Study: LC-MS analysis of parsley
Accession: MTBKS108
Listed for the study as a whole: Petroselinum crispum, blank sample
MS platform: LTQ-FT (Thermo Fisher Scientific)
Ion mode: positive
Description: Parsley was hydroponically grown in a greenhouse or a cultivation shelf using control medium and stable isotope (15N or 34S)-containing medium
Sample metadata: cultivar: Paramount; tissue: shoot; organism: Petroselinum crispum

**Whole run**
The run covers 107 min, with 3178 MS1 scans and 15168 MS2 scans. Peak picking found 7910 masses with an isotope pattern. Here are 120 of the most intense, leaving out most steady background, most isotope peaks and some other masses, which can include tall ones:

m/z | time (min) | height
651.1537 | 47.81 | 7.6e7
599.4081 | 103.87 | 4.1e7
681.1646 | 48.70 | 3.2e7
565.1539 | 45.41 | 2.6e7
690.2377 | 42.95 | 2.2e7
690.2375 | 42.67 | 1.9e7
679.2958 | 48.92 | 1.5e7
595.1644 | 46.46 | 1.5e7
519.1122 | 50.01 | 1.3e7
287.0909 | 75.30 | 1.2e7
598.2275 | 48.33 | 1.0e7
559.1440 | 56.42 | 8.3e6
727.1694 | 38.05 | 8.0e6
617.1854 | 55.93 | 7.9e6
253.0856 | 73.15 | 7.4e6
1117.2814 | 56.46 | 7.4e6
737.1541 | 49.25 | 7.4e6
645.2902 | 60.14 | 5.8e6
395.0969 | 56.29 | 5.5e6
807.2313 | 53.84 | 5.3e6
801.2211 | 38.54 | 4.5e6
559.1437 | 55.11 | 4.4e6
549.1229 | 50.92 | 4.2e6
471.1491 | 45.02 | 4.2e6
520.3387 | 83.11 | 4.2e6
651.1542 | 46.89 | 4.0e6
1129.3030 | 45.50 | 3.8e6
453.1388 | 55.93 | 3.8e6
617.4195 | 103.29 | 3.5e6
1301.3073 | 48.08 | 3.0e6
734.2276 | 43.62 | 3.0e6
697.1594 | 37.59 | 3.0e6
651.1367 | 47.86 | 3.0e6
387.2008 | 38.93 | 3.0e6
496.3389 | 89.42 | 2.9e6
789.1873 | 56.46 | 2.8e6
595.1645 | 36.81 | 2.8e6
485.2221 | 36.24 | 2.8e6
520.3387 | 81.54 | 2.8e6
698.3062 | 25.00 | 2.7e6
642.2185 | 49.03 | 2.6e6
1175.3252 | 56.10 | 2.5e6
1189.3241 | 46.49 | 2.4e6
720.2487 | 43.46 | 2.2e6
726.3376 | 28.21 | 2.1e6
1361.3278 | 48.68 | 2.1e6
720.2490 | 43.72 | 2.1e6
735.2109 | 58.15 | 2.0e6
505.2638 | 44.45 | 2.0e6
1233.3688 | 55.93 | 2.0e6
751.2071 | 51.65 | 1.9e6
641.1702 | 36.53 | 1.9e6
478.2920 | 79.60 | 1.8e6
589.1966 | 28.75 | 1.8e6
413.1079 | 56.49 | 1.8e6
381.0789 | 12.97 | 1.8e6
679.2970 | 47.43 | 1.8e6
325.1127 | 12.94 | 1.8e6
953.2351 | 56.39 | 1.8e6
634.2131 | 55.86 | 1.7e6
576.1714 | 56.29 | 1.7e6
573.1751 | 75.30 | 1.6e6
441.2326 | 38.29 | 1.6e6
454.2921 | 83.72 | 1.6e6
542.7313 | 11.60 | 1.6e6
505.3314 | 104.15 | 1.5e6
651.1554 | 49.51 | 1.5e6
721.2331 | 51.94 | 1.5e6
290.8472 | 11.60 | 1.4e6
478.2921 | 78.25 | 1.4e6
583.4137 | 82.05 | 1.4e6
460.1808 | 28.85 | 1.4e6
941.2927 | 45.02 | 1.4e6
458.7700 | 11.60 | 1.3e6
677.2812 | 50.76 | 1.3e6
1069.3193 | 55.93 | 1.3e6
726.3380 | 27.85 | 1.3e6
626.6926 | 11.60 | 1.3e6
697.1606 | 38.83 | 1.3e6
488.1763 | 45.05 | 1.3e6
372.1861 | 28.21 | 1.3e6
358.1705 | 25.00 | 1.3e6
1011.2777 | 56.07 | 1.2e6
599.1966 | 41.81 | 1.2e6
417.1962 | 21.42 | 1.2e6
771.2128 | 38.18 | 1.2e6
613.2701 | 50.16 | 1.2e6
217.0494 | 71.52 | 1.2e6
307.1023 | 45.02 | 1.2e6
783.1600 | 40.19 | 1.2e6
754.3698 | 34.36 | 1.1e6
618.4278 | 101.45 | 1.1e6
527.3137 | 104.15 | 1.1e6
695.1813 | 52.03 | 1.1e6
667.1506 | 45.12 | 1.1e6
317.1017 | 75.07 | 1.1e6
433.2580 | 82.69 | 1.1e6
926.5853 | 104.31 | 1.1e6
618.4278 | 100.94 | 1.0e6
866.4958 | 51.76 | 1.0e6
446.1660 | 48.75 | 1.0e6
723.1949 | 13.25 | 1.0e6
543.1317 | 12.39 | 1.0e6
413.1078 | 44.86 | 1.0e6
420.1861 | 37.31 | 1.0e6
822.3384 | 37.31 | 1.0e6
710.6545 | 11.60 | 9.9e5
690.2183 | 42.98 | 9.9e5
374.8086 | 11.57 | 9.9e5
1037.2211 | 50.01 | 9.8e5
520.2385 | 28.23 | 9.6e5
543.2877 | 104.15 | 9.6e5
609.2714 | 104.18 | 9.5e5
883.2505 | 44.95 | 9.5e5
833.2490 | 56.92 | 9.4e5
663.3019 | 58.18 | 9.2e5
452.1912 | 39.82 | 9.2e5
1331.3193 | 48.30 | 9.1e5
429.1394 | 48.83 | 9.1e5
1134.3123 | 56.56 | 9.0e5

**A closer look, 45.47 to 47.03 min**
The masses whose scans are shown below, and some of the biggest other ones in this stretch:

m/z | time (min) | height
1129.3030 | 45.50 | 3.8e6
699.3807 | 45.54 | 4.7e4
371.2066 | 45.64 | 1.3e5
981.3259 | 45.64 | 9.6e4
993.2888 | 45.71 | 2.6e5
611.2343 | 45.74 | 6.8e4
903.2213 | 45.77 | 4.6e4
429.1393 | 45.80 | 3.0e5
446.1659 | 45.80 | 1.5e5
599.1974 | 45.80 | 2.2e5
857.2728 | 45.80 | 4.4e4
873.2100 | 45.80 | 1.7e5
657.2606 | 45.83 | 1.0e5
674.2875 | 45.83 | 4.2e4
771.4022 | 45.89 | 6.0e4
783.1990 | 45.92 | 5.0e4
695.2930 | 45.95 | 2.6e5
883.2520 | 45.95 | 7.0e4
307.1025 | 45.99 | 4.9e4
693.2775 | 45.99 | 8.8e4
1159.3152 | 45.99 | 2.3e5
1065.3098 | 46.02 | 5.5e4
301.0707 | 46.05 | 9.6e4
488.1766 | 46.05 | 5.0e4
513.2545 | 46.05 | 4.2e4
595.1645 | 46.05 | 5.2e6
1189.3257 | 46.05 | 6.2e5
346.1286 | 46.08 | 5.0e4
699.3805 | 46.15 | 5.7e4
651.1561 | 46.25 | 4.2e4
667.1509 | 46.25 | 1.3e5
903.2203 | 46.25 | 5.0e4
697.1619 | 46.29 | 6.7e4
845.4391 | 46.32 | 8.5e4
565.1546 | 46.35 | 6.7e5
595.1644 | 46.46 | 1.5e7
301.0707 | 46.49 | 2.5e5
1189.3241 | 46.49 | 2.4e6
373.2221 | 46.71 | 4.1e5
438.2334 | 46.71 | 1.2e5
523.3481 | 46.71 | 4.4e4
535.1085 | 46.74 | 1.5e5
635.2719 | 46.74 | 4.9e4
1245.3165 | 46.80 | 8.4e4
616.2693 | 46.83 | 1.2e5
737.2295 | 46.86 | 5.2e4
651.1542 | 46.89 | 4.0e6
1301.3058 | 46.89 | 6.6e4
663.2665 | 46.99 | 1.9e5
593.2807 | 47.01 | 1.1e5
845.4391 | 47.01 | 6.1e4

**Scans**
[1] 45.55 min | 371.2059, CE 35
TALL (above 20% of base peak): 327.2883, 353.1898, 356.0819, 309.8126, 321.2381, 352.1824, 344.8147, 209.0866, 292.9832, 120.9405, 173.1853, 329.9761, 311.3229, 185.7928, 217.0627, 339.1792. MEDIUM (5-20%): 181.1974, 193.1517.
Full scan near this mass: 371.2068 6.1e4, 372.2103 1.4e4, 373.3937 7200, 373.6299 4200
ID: Neutral losses: CH4O to 339.1792. Formula: undetermined. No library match.

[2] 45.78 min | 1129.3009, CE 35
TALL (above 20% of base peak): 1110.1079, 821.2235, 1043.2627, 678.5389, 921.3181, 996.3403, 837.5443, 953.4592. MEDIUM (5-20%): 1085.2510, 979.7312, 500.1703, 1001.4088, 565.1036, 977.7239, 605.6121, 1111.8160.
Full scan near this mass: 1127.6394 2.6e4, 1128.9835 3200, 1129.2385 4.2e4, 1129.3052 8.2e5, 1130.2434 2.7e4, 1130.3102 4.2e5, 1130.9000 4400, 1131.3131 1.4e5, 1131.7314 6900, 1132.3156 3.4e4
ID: Best ion formula, uncertain: C52H57O28+. This ion alone may not settle the call. Much of the strong signal is not assigned to this ion.

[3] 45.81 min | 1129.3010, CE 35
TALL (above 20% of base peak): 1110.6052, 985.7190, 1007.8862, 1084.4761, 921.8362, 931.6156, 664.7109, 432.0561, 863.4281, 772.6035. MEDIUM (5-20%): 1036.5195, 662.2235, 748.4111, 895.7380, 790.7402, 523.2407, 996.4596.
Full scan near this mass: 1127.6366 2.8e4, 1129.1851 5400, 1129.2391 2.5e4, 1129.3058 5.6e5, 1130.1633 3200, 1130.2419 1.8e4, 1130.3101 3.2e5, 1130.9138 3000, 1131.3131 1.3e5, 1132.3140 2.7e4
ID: Ion formula C52H57O28+; adduct and structure open. This ion alone may not settle the call. Much of the strong signal is not assigned to this ion.

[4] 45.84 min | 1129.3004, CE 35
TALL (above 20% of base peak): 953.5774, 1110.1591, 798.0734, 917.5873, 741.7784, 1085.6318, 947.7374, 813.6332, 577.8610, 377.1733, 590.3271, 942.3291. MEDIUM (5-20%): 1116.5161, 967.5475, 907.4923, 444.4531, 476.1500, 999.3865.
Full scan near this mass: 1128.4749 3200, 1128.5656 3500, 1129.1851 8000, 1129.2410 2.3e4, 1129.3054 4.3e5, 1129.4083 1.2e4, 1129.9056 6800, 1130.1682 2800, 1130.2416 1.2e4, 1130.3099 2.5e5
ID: Best ion formula, uncertain: C52H57O28+. This ion alone may not settle the call. Much of the strong signal is not assigned to this ion.

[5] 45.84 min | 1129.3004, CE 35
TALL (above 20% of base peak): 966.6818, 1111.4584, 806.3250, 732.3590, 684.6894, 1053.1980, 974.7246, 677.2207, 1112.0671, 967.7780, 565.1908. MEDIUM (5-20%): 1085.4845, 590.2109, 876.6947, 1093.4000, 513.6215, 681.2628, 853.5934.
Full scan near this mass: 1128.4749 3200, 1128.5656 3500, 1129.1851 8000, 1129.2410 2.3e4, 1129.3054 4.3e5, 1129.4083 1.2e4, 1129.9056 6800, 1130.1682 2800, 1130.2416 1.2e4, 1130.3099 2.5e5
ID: Best ion formula, uncertain: C52H57O28+. This ion alone may not settle the call. Much of the strong signal is not assigned to this ion.

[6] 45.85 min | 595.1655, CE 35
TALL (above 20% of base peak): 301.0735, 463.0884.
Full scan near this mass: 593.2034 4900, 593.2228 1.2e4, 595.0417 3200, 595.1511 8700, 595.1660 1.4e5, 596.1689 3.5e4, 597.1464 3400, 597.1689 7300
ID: Best ion formula, uncertain: C27H31O15+. A better scan would help confirm this.

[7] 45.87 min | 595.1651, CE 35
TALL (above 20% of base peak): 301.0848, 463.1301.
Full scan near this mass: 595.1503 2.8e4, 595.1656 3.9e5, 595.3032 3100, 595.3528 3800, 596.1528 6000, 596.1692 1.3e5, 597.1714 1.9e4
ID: Ion formula C27H31O15+; adduct and structure open. A better scan would help confirm this. Confidence 0.91.
Structure candidates, most likely first: Peonidin 3-O-sambubioside, COc1cc(-c2[o+]c3cc(O)cc(O)c3cc2OC2OC(CO)C(O)C(O)C2OC2OCC(O)C(O)C2O)ccc1O as [M]+ (0.04) | COc1cc(-c2[o+]c3cc(O)cc(O)c3cc2OC2OC(CO)C(OC3OC(CO)C(O)C3O)C(O)C2O)ccc1O as [M]+ (0.04) | COc1ccc(-c2cc(=O)c3c(O)cc(OC4OC(CO)C(OC5OCC(O)C(O)C5O)C(O)C4O)cc3o2)cc1O as [M+H]+ (0.03) | not listed (0.89)
Peaks: 301.0848: C20H13O3+

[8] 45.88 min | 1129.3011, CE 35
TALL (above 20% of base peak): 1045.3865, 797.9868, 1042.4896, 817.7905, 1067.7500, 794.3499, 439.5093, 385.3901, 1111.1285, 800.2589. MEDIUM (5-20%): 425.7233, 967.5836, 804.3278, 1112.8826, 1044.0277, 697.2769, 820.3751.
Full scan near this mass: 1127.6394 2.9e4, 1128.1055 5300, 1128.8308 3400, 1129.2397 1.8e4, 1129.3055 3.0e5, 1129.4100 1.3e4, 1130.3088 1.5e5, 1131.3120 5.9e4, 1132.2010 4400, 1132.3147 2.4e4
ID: Best ion formula, uncertain: C52H57O28+. This ion alone may not settle the call. Much of the strong signal is not assigned to this ion.

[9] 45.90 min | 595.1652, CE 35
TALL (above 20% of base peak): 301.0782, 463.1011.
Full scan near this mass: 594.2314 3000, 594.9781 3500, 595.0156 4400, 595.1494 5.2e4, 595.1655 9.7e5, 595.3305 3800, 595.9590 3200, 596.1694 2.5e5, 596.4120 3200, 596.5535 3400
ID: Ion formula C27H31O15+; adduct and structure open. A better scan would help confirm this.

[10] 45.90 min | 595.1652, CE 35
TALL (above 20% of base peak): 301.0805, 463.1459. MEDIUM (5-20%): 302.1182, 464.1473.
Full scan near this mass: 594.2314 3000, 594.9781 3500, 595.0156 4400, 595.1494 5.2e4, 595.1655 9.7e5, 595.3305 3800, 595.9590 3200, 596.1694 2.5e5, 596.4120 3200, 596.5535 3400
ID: Ion formula C27H31O15+; adduct and structure open. A better scan would help confirm this. Much of the strong signal is not assigned to this ion.

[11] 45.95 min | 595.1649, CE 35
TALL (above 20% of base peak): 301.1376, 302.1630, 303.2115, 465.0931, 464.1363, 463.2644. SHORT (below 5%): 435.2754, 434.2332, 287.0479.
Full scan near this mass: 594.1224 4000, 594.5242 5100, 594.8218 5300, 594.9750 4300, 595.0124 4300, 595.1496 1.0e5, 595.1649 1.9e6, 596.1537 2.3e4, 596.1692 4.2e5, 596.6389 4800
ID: Best ion formula, uncertain: C27H31O15+. A better scan would help confirm this. Much of the strong signal is not assigned to this ion.

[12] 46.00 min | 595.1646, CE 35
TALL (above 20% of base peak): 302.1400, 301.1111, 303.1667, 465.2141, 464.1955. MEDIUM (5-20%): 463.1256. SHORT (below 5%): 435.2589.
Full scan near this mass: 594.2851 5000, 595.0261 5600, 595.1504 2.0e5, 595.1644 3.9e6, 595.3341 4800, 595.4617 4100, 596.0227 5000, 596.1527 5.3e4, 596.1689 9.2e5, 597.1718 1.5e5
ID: Best ion formula, uncertain: C27H31O15+. A better scan would help confirm this. Much of the strong signal is not assigned to this ion.

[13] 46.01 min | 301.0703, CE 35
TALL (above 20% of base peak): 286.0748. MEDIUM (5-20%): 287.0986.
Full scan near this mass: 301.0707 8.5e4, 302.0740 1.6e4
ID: Ion formula C16H13O6+; adduct and structure open. A better scan would help confirm this. Much of the strong signal is not assigned to this ion.

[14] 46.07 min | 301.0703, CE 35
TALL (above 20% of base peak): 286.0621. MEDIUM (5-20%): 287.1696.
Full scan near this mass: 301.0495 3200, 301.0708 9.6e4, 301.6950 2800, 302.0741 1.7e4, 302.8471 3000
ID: Ion formula C16H13O6+; adduct and structure open. A better scan would help confirm this. Much of the strong signal is not assigned to this ion.

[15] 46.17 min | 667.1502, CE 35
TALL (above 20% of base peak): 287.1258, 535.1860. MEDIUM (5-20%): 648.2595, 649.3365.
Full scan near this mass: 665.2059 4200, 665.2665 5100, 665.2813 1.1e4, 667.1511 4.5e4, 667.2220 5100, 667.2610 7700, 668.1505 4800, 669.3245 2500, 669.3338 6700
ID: Ranked ion formulas (unconfirmed): C21H37N2O18P2+ 0.20. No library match.

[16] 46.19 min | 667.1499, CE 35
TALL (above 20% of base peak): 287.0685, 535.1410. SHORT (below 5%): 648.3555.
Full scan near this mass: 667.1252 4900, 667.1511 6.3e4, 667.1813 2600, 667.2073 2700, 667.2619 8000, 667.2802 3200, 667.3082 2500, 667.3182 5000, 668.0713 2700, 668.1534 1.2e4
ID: Ranked ion formulas (unconfirmed): C27H32NaO18+ 0.09. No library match.

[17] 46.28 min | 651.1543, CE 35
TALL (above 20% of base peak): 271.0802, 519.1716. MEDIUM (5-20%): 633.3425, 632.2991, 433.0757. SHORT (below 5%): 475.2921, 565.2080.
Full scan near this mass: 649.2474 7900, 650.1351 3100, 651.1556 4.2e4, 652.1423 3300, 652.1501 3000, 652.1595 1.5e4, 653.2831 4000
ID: Ranked ion formulas (unconfirmed): C27H32NaO17+ 0.42. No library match.

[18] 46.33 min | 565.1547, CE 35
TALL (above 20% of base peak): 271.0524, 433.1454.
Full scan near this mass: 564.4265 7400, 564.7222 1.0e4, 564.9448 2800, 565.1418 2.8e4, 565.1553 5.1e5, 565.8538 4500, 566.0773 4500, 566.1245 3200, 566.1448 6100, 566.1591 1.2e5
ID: Best ion formula, uncertain: C26H29O14+. A better scan would help confirm this.

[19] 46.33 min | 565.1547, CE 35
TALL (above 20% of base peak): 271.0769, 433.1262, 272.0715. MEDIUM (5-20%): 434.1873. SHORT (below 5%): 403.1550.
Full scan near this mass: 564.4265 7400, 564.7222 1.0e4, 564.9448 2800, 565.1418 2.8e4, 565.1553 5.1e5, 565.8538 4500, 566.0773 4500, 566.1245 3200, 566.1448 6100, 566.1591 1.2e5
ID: Best ion formula, uncertain: C26H29O14+. A better scan would help confirm this.

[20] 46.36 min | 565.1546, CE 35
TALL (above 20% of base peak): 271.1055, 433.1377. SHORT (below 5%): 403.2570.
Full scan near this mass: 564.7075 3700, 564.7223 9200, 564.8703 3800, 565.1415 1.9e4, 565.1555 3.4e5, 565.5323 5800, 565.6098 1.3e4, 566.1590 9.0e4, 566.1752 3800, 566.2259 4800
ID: Best ion formula, uncertain: C26H29O14+. A better scan would help confirm this. Much of the strong signal is not assigned to this ion.

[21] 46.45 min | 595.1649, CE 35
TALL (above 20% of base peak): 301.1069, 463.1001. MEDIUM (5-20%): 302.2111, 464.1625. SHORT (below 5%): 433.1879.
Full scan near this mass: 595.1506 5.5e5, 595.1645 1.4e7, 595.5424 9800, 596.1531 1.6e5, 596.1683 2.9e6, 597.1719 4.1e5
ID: Best ion formula, uncertain: C27H31O15+. A better scan would help confirm this. Confidence 0.90.
Peaks: 301.1069: C17H17O5+

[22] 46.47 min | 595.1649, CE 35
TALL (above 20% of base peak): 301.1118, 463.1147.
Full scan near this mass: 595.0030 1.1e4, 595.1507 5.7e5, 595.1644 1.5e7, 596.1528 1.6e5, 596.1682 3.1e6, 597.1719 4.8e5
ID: Ion formula C27H31O15+; adduct and structure open. Confidence 0.92.
Peaks: 301.1118: C10H21O10+

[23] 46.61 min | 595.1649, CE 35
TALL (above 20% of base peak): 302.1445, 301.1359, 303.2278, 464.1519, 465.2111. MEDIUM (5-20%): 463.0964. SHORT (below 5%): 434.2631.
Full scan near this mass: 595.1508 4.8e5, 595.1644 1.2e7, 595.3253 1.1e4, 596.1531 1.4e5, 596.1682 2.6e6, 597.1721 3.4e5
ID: Best ion formula, uncertain: C27H31O15+. A better scan would help confirm this. Much of the strong signal is not assigned to this ion.

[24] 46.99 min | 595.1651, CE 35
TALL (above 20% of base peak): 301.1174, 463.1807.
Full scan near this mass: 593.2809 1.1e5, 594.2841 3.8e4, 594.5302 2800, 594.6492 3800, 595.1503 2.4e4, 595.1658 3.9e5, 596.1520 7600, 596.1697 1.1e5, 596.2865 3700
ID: Best ion formula, uncertain: C27H31O15+. A better scan would help confirm this. Much of the strong signal is not assigned to this ion.

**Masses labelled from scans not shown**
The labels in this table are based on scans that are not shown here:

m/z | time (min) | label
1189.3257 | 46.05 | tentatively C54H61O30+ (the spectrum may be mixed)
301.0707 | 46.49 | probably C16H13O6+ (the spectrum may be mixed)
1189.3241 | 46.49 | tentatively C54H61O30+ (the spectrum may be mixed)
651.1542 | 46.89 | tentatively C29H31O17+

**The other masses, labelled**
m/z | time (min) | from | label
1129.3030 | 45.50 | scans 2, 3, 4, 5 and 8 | tentatively C52H57O28+ (the spectrum may be mixed)
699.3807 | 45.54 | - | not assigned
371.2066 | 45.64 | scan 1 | not assigned
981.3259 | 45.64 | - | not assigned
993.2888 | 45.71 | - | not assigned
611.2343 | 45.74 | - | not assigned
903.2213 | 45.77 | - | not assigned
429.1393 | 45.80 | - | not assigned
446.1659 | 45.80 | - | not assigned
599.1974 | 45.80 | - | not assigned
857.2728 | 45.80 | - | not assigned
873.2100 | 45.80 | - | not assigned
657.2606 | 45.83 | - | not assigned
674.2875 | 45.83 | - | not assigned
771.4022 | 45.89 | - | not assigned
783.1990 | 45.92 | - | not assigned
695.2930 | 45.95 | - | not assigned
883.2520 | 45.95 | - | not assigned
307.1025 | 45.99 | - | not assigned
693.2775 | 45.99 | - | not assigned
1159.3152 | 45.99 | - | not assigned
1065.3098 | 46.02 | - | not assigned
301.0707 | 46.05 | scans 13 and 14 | probably C16H13O6+ (the spectrum may be mixed)
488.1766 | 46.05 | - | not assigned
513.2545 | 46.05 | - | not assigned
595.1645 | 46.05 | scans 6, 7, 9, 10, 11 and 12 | tentatively C27H31O15+
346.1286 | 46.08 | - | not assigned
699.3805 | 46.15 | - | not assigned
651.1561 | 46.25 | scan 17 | not assigned
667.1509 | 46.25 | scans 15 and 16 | not assigned
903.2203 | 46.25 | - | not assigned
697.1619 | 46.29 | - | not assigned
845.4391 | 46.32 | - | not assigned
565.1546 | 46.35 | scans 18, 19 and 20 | tentatively C26H29O14+
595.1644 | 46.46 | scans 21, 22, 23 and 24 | tentatively C27H31O15+
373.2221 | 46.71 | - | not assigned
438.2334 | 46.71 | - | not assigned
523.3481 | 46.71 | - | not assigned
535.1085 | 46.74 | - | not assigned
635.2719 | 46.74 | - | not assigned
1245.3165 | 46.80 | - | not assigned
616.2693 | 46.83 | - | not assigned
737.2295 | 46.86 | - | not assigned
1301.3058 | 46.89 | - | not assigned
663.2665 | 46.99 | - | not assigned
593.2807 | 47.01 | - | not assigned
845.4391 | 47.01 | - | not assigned